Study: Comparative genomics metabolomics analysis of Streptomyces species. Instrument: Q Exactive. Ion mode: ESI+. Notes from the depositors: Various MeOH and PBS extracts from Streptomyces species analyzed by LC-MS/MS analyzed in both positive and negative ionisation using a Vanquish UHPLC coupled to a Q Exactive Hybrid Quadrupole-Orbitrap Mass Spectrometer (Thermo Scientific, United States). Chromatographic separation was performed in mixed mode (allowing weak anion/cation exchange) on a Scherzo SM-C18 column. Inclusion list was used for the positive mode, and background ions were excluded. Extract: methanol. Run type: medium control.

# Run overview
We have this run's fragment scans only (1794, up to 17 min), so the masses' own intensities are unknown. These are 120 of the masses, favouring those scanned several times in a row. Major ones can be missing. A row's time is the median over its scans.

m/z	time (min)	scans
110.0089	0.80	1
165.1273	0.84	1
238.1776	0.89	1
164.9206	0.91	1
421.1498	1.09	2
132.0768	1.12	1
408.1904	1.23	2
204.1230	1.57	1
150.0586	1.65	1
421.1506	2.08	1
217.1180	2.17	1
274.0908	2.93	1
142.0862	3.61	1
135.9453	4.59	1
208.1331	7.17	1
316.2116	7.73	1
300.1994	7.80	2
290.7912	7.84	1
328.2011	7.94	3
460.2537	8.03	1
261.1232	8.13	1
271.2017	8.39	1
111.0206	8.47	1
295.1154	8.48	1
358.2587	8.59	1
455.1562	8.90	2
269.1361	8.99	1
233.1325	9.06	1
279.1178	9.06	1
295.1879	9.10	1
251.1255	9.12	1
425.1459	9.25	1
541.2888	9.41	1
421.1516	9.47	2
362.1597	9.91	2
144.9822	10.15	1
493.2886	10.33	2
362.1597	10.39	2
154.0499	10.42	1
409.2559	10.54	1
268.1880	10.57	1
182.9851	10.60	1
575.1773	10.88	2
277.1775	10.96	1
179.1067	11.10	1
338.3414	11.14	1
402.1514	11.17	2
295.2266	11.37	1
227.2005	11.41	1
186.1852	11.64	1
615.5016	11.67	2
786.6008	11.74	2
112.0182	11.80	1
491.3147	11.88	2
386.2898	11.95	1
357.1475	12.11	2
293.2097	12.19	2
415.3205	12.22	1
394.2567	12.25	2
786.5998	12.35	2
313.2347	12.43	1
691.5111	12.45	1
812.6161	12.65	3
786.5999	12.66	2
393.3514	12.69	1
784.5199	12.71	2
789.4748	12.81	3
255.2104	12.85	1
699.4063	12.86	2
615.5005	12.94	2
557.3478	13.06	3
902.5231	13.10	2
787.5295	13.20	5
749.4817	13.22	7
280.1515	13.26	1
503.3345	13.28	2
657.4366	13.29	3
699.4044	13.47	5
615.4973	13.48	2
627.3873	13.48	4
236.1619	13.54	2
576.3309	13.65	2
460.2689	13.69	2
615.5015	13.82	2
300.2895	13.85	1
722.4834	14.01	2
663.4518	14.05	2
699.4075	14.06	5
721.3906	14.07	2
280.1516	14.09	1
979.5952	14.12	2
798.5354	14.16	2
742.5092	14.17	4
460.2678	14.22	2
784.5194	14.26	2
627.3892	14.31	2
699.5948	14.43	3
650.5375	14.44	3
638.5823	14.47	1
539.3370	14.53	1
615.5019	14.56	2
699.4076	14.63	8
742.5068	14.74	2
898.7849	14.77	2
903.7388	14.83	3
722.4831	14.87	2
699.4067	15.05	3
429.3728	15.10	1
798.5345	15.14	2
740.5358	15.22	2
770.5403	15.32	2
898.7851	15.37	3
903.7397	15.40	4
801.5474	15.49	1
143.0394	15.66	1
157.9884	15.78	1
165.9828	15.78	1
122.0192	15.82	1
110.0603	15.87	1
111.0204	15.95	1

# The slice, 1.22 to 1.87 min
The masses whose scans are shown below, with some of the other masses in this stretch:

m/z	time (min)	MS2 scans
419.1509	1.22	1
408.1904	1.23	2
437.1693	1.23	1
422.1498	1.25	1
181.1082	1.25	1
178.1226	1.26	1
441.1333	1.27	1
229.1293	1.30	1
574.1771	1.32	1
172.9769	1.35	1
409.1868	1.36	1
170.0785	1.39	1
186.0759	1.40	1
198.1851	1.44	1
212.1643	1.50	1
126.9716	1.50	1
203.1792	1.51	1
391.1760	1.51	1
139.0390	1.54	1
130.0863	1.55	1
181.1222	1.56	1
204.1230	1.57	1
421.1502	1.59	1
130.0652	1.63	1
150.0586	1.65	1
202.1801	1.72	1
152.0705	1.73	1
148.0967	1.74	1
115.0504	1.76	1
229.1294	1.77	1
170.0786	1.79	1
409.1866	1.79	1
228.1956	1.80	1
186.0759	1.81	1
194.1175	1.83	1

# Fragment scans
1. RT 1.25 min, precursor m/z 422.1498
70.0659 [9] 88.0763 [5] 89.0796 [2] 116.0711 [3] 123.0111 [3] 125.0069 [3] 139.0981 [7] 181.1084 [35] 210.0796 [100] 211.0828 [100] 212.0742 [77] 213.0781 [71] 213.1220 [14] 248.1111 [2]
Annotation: Low-mass fragments fit 139.0981 C6H11N4+, 88.0763 C4H10NO+.

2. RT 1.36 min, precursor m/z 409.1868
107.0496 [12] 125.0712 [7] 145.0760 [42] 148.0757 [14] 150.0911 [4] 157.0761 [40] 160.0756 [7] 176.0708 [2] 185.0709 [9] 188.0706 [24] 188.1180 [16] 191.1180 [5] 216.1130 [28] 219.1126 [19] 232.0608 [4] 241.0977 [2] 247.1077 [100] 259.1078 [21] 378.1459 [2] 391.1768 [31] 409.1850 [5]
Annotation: C22H25N4O4+; most likely C22H24N4O4 as [M+H]+. No structure assigned. Estimated probability 0.99.
Candidates for C22H24N4O4 [M+H]+, with the chance of each:
CN1C(=O)C(O)(Cc2ccc(O)cc2)N(C)C(=O)C1Cc1c[nH]c2cccc(N)c12 (in silico) (9%)
CN1C(=O)C(O)(Cc2cccc(O)c2)N(C)C(=O)C1Cc1c[nH]c2cccc(N)c12 (in silico) (3%)
other (88%)
Peak assignments:
409.1850 = C22H25N4O4+ precursor
391.1768 = C22H23N4O3+ loss of H2O
259.1078 = C14H15N2O3+ loss of C8H10N2O
247.1077 = C13H15N2O3+ loss of C9H10N2O
219.1126 = C12H15N2O2+ loss of C10H10N2O2
216.1130 = C12H14N3O+ loss of C10H11NO3
191.1180 = C11H15N2O+
188.1180 = C11H14N3+
188.0706 = C11H10NO2+
185.0709 = C11H9N2O+
160.0756 = C10H10NO+
157.0761 = C10H9N2+
148.0757 = C9H10NO+
145.0760 = C9H9N2+
125.0712 = C6H9N2O+
107.0496 = C7H7O+

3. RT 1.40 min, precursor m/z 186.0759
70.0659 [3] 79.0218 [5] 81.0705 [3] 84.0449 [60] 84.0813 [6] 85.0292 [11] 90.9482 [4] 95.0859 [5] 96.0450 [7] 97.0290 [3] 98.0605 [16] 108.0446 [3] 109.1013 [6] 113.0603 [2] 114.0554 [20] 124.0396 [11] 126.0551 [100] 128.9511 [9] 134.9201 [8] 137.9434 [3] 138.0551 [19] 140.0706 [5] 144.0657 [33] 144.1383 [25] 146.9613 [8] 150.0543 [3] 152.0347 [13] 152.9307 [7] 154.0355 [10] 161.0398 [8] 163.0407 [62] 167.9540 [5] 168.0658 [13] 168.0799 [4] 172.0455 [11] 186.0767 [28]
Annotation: C8H12NO4+; most likely C8H11NO4 as [M+H]+. No structure assigned. Estimated probability 0.83.
Peak assignments:
186.0767 = C8H12NO4+ precursor
168.0658 = C8H10NO3+ loss of H2O
152.0347 = C7H6NO3+
144.0657 = C6H10NO3+ loss of C2H2O
140.0706 = C7H10NO2+ loss of CH2O2
138.0551 = C7H8NO2+ loss of CH4O2
126.0551 = C6H8NO2+ loss of C2H4O2
124.0396 = C6H6NO2+ loss of C2H6O2
114.0554 = C5H8NO2+ loss of C3H4O2
98.0605 = C5H8NO+ loss of C3H4O3
96.0450 = C5H6NO+ loss of C3H6O3
95.0859 = C7H11+ loss of CHNO4
85.0292 = C4H5O2+ loss of C4H7NO2
84.0813 = C5H10N+ loss of C3H2O4
84.0449 = C4H6NO+ loss of C4H6O3

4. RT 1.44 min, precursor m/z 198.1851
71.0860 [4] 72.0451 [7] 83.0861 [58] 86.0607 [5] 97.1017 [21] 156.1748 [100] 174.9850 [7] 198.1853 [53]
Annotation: C12H24NO+; most likely C12H23NO as [M+H]+. No structure assigned. Estimated probability 0.87.
Peak assignments:
198.1853 = C12H24NO+ precursor
156.1748 = C10H22N+ loss of C2H2O
97.1017 = C7H13+ loss of C5H11NO
86.0607 = C4H8NO+ loss of C8H16
83.0861 = C6H11+ loss of C6H13NO
72.0451 = C3H6NO+ loss of C9H18

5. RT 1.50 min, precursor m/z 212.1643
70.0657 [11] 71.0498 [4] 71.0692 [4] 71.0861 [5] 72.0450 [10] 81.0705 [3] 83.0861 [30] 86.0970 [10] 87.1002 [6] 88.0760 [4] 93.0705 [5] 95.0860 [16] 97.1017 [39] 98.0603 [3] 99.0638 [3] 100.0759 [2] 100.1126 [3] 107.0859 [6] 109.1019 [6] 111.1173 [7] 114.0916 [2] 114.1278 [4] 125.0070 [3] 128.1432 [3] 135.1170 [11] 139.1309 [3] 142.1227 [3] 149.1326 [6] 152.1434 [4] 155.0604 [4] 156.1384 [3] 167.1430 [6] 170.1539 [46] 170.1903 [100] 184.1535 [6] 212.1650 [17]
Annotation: Tentative composition C12H22NO2+. Estimated probability 0.81.
Peak assignments:
212.1650 = C12H22NO2+ precursor
170.1539 = C10H20NO+ loss of C2H2O
167.1430 = C11H19O+ loss of CH3NO
152.1434 = C10H18N+ loss of C2H4O2
149.1326 = C11H17+ loss of CH5NO2
135.1170 = C10H15+ loss of C2H7NO2
114.1278 = C7H16N+ loss of C5H6O2
111.1173 = C8H15+ loss of C4H7NO2
109.1019 = C8H13+ loss of C4H9NO2
107.0859 = C8H11+ loss of C4H11NO2
97.1017 = C7H13+ loss of C5H9NO2
95.0860 = C7H11+ loss of C5H11NO2
93.0705 = C7H9+ loss of C5H13NO2
86.0970 = C5H12N+ loss of C7H10O2
83.0861 = C6H11+ loss of C6H11NO2
72.0450 = C3H6NO+ loss of C9H16O
71.0861 = C5H11+ loss of C7H11NO2
71.0498 = C4H7O+ loss of C8H15NO
70.0657 = C4H8N+ loss of C8H14O2

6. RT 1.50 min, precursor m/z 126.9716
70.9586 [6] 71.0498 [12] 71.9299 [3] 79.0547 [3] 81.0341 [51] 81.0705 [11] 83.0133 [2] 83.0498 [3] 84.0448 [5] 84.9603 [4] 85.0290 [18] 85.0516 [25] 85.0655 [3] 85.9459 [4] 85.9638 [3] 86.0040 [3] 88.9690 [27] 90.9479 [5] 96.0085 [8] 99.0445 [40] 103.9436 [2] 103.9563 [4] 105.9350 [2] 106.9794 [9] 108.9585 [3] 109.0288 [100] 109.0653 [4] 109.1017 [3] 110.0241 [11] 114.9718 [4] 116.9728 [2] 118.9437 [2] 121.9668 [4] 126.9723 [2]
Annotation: No confident match or formula.

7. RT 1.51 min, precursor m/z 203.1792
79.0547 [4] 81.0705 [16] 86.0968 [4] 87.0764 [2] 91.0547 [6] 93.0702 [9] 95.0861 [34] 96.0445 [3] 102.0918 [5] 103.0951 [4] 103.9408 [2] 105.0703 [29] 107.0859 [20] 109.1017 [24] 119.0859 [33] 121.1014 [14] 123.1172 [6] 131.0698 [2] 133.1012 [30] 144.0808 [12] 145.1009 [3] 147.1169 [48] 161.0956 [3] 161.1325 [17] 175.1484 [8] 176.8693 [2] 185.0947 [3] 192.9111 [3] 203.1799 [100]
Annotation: Composition C15H23+; not identified further. Estimated probability 1.00.
Peak assignments:
203.1799 = C15H23+ precursor
175.1484 = C13H19+ loss of C2H4
161.1325 = C12H17+ loss of C3H6
147.1169 = C11H15+ loss of C4H8
145.1009 = C11H13+ loss of C4H10
133.1012 = C10H13+ loss of C5H10
123.1172 = C9H15+ loss of C6H8
121.1014 = C9H13+ loss of C6H10
119.0859 = C9H11+ loss of C6H12
109.1017 = C8H13+ loss of C7H10
107.0859 = C8H11+ loss of C7H12
105.0703 = C8H9+ loss of C7H14
95.0861 = C7H11+ loss of C8H12
93.0702 = C7H9+ loss of C8H14
91.0547 = C7H7+ loss of C8H16
81.0705 = C6H9+ loss of C9H14
79.0547 = C6H7+ loss of C9H16

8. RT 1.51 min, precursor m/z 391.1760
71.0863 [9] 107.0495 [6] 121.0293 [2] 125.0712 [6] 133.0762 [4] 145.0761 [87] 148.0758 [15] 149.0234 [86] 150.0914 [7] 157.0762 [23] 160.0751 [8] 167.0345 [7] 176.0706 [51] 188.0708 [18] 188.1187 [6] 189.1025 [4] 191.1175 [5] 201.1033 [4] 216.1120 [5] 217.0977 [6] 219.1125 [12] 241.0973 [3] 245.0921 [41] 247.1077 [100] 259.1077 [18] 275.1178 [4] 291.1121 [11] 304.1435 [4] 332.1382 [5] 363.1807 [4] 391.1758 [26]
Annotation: Tentative composition C22H23N4O3+. Estimated probability 0.63.
Peak assignments:
391.1758 = C22H23N4O3+ precursor
275.1178 = C18H15N2O+ loss of C4H8N2O2
259.1077 = C14H15N2O3+ loss of C8H8N2
247.1077 = C13H15N2O3+ loss of C9H8N2
245.0921 = C13H13N2O3+ loss of C9H10N2
219.1125 = C12H15N2O2+ loss of C10H8N2O
217.0977 = C12H13N2O2+ loss of C10H10N2O
201.1033 = C12H13N2O+ loss of C10H10N2O2
191.1175 = C11H15N2O+
188.1187 = C11H14N3+
188.0708 = C11H10NO2+
176.0706 = C10H10NO2+
157.0762 = C10H9N2+
150.0914 = C9H12NO+
149.0234 = C8H5O3+
148.0758 = C9H10NO+
145.0761 = C9H9N2+
125.0712 = C6H9N2O+
107.0495 = C7H7O+
71.0863 = C5H11+

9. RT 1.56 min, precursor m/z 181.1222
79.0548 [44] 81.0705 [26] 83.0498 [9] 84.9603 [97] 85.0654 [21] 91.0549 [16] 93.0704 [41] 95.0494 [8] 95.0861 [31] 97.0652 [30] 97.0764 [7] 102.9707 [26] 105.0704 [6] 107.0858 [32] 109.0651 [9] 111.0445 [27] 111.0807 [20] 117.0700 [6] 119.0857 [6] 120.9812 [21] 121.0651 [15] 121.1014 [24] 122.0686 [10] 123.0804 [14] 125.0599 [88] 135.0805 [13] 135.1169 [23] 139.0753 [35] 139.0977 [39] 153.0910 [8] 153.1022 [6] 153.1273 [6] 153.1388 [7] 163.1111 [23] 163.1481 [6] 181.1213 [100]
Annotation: Composition C11H17O2+; not identified further. Estimated probability 1.00.
Peak assignments:
181.1213 = C11H17O2+ precursor
163.1111 = C11H15O+ loss of H2O
153.1273 = C10H17O+ loss of CO
153.0910 = C9H13O2+ loss of C2H4
139.0753 = C8H11O2+ loss of C3H6
135.1169 = C10H15+ loss of CH2O2
135.0805 = C9H11O+ loss of C2H6O
125.0599 = C7H9O2+ loss of C4H8
123.0804 = C8H11O+ loss of C3H6O
121.1014 = C9H13+ loss of C2H4O2
121.0651 = C8H9O+ loss of C3H8O
119.0857 = C9H11+ loss of C2H6O2
117.0700 = C9H9+
111.0807 = C7H11O+ loss of C4H6O
111.0445 = C6H7O2+ loss of C5H10
109.0651 = C7H9O+ loss of C4H8O
107.0858 = C8H11+ loss of C3H6O2
105.0704 = C8H9+ loss of C3H8O2
97.0652 = C6H9O+ loss of C5H8O
95.0861 = C7H11+ loss of C4H6O2
95.0494 = C6H7O+ loss of C5H10O
93.0704 = C7H9+ loss of C4H8O2
91.0549 = C7H7+ loss of C4H10O2
85.0654 = C5H9O+ loss of C6H8O
83.0498 = C5H7O+ loss of C6H10O
81.0705 = C6H9+ loss of C5H8O2
79.0548 = C6H7+ loss of C5H10O2

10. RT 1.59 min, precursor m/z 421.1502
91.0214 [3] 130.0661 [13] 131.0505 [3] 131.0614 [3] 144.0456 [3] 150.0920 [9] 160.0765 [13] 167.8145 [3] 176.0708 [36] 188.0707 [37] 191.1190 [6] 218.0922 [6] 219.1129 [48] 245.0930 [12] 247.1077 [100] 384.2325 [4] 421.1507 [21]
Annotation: C22H21N4O5+; most likely C22H20N4O5 as [M+H]+. No structure assigned. Estimated probability 0.93.
Candidates, with the chance of each:
CN1C(=O)C(Cc2c[nH]c3cccc([N+](=O)[O-])c23)N(C)C(=O)C1=Cc1cccc(O)c1 as [M+H]+ (in silico) (19%)
Thaxtomin A, CN1C(=O)C(O)(Cc2cccc(O)c2)N(C)C(=O)C1Cc1c[nH]c2cccc([N+](=O)[O-])c12 as [M+H-H2O]+ (6%)
other (75%)
Peak assignments:
421.1507 = C22H21N4O5+ precursor
247.1077 = C13H15N2O3+ loss of C9H6N2O2
245.0930 = C13H13N2O3+ loss of C9H8N2O2
219.1129 = C12H15N2O2+
218.0922 = C11H12N3O2+
191.1190 = C11H15N2O+
188.0707 = C11H10NO2+
176.0708 = C10H10NO2+
160.0765 = C10H10NO+
150.0920 = C9H12NO+
130.0661 = C9H8N+

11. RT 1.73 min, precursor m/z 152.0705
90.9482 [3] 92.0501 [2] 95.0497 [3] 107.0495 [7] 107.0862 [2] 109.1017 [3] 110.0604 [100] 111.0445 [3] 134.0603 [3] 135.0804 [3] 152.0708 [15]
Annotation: Composition C8H10NO2+; not identified further. Estimated probability 1.00.
Peak assignments:
152.0708 = C8H10NO2+ precursor
110.0604 = C6H8NO+ loss of C2H2O
107.0495 = C7H7O+ loss of CH3NO

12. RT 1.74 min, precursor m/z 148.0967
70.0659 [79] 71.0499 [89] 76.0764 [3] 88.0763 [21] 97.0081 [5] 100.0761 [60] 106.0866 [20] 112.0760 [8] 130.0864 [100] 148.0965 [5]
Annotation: Composition C6H14NO3+; not identified further. Estimated probability 1.00.
Peak assignments:
148.0965 = C6H14NO3+ precursor
130.0864 = C6H12NO2+ loss of H2O
112.0760 = C6H10NO+ loss of 2 H2O
106.0866 = C4H12NO2+ loss of C2H2O
100.0761 = C5H10NO+ loss of CH4O2
88.0763 = C4H10NO+ loss of C2H4O2
71.0499 = C4H7O+ loss of C2H7NO2
70.0659 = C4H8N+ loss of C2H6O3

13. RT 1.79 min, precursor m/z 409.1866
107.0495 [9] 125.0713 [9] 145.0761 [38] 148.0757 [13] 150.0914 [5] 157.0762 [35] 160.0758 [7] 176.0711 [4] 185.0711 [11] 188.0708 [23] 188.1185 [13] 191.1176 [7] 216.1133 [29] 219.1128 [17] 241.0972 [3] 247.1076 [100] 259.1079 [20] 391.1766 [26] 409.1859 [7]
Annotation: C22H25N4O4+; most likely C22H24N4O4 as [M+H]+. No structure assigned. Estimated probability 0.99.
Candidates for C22H24N4O4 [M+H]+, with the chance of each:
CN1C(=O)C(O)(Cc2ccc(O)cc2)N(C)C(=O)C1Cc1c[nH]c2cccc(N)c12 (in silico) (9%)
CN1C(=O)C(O)(Cc2cccc(O)c2)N(C)C(=O)C1Cc1c[nH]c2cccc(N)c12 (in silico) (3%)
other (88%)
Peak assignments:
409.1859 = C22H25N4O4+ precursor
391.1766 = C22H23N4O3+ loss of H2O
259.1079 = C14H15N2O3+ loss of C8H10N2O
247.1076 = C13H15N2O3+ loss of C9H10N2O
219.1128 = C12H15N2O2+ loss of C10H10N2O2
216.1133 = C12H14N3O+ loss of C10H11NO3
191.1176 = C11H15N2O+
188.1185 = C11H14N3+
188.0708 = C11H10NO2+
185.0711 = C11H9N2O+
160.0758 = C10H10NO+
157.0762 = C10H9N2+
150.0914 = C9H12NO+
148.0757 = C9H10NO+
145.0761 = C9H9N2+
125.0713 = C6H9N2O+
107.0495 = C7H7O+

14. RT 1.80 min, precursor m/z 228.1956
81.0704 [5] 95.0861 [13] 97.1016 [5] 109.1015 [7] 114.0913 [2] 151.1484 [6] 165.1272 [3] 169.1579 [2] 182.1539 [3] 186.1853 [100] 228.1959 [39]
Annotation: C13H26NO2+; most likely C13H25NO2 as [M+H]+. No structure assigned. Estimated probability 0.95.
Candidates for C13H25NO2 [M+H]+, with the chance of each:
N-(9-methyl-8-oxodecyl)acetamide, CC(=O)NCCCCCCCC(=O)C(C)C (14%)
N-(10-oxoundecyl)acetamide, CC(=O)CCCCCCCCCNC(C)=O (13%)
CCCC(O)CC1CCCC(CC(C)=O)N1 (12%)
N-(8-oxoundecyl)acetamide, CCCC(=O)CCCCCCCNC(C)=O (4%)
other (57%)
Peak assignments:
228.1959 = C13H26NO2+ precursor
186.1853 = C11H24NO+ loss of C2H2O
151.1484 = C11H19+ loss of C2H7NO2
109.1015 = C8H13+ loss of C5H13NO2
97.1016 = C7H13+ loss of C6H13NO2
95.0861 = C7H11+ loss of C6H15NO2
81.0704 = C6H9+ loss of C7H17NO2

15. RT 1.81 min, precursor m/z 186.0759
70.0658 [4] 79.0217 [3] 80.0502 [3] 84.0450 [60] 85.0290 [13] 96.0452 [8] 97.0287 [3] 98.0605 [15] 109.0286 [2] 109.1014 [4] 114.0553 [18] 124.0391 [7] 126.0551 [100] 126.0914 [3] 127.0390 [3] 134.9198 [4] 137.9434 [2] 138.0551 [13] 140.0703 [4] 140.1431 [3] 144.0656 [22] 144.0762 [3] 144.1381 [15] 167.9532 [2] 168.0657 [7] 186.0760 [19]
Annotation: Composition C8H12NO4+; not identified further. Estimated probability 1.00.
Candidates, with the chance of each:
CC(=O)NC1C2OCC(O2)C(O)C1O as [M+H-H2O]+ (6%)
N-acetylglucosamine, CC(=O)NC1C(O)OC(CO)C(O)C1O as [M+H-2H2O]+ (5%)
CC(=O)NC1=CC(O)C(CO)OC1O as [M+H-H2O]+ (3%)
other (86%)
Peak assignments:
186.0760 = C8H12NO4+ precursor
168.0657 = C8H10NO3+ loss of H2O
144.0656 = C6H10NO3+ loss of C2H2O
140.0703 = C7H10NO2+ loss of CH2O2
138.0551 = C7H8NO2+ loss of CH4O2
126.0551 = C6H8NO2+ loss of C2H4O2
124.0391 = C6H6NO2+ loss of C2H6O2
114.0553 = C5H8NO2+ loss of C3H4O2
98.0605 = C5H8NO+ loss of C3H4O3
96.0452 = C5H6NO+ loss of C3H6O3
85.0290 = C4H5O2+ loss of C4H7NO2
84.0450 = C4H6NO+ loss of C4H6O3

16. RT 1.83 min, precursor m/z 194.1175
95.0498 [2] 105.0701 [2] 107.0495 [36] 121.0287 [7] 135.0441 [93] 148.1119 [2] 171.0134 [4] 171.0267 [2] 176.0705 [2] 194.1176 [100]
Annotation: Composition C11H16NO2+; not identified further. Estimated probability 0.99.
Peak assignments:
194.1176 = C11H16NO2+ precursor
135.0441 = C8H7O2+ loss of C3H9N
121.0287 = C7H5O2+ loss of C4H11N
107.0495 = C7H7O+ loss of C4H9NO

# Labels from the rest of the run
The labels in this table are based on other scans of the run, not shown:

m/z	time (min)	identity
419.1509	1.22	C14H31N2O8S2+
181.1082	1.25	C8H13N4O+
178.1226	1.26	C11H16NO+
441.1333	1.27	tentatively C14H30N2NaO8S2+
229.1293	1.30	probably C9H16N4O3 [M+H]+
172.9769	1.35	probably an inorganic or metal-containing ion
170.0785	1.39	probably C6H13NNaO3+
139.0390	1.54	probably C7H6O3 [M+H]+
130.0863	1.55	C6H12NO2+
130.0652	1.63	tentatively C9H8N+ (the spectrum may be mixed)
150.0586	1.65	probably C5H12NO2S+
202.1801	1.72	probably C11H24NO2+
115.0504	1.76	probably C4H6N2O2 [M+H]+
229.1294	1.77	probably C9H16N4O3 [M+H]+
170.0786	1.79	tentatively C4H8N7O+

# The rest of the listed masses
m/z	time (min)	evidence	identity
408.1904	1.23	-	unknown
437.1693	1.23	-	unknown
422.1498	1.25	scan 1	unknown
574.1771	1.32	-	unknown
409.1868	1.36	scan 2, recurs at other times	probably C22H24N4O4 [M+H]+ (perhaps background, or a peak's tail)
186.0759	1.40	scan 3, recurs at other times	probably C8H11NO4 [M+H]+ (perhaps background, or a peak's tail)
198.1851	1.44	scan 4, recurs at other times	probably C12H23NO [M+H]+ (perhaps background, or a peak's tail)
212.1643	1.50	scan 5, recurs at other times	tentatively C12H22NO2+ (perhaps background, or a peak's tail)
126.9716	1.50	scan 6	unknown
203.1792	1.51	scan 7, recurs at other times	C15H23+ (perhaps background, or a peak's tail)
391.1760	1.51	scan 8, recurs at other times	tentatively C22H23N4O3+ (perhaps background, or a peak's tail)
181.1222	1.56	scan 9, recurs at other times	C11H17O2+ (perhaps background, or a peak's tail)
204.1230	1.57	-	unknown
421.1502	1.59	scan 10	probably C22H20N4O5 [M+H]+
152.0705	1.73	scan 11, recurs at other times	C8H10NO2+ (perhaps background, or a peak's tail)
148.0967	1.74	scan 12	C6H14NO3+
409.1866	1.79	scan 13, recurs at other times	probably C22H24N4O4 [M+H]+ (perhaps background, or a peak's tail)
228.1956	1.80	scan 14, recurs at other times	probably C13H25NO2 [M+H]+ (perhaps background, or a peak's tail)
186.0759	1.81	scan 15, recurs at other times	C8H12NO4+ (perhaps background, or a peak's tail)
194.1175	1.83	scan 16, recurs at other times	C11H16NO2+ (perhaps background, or a peak's tail)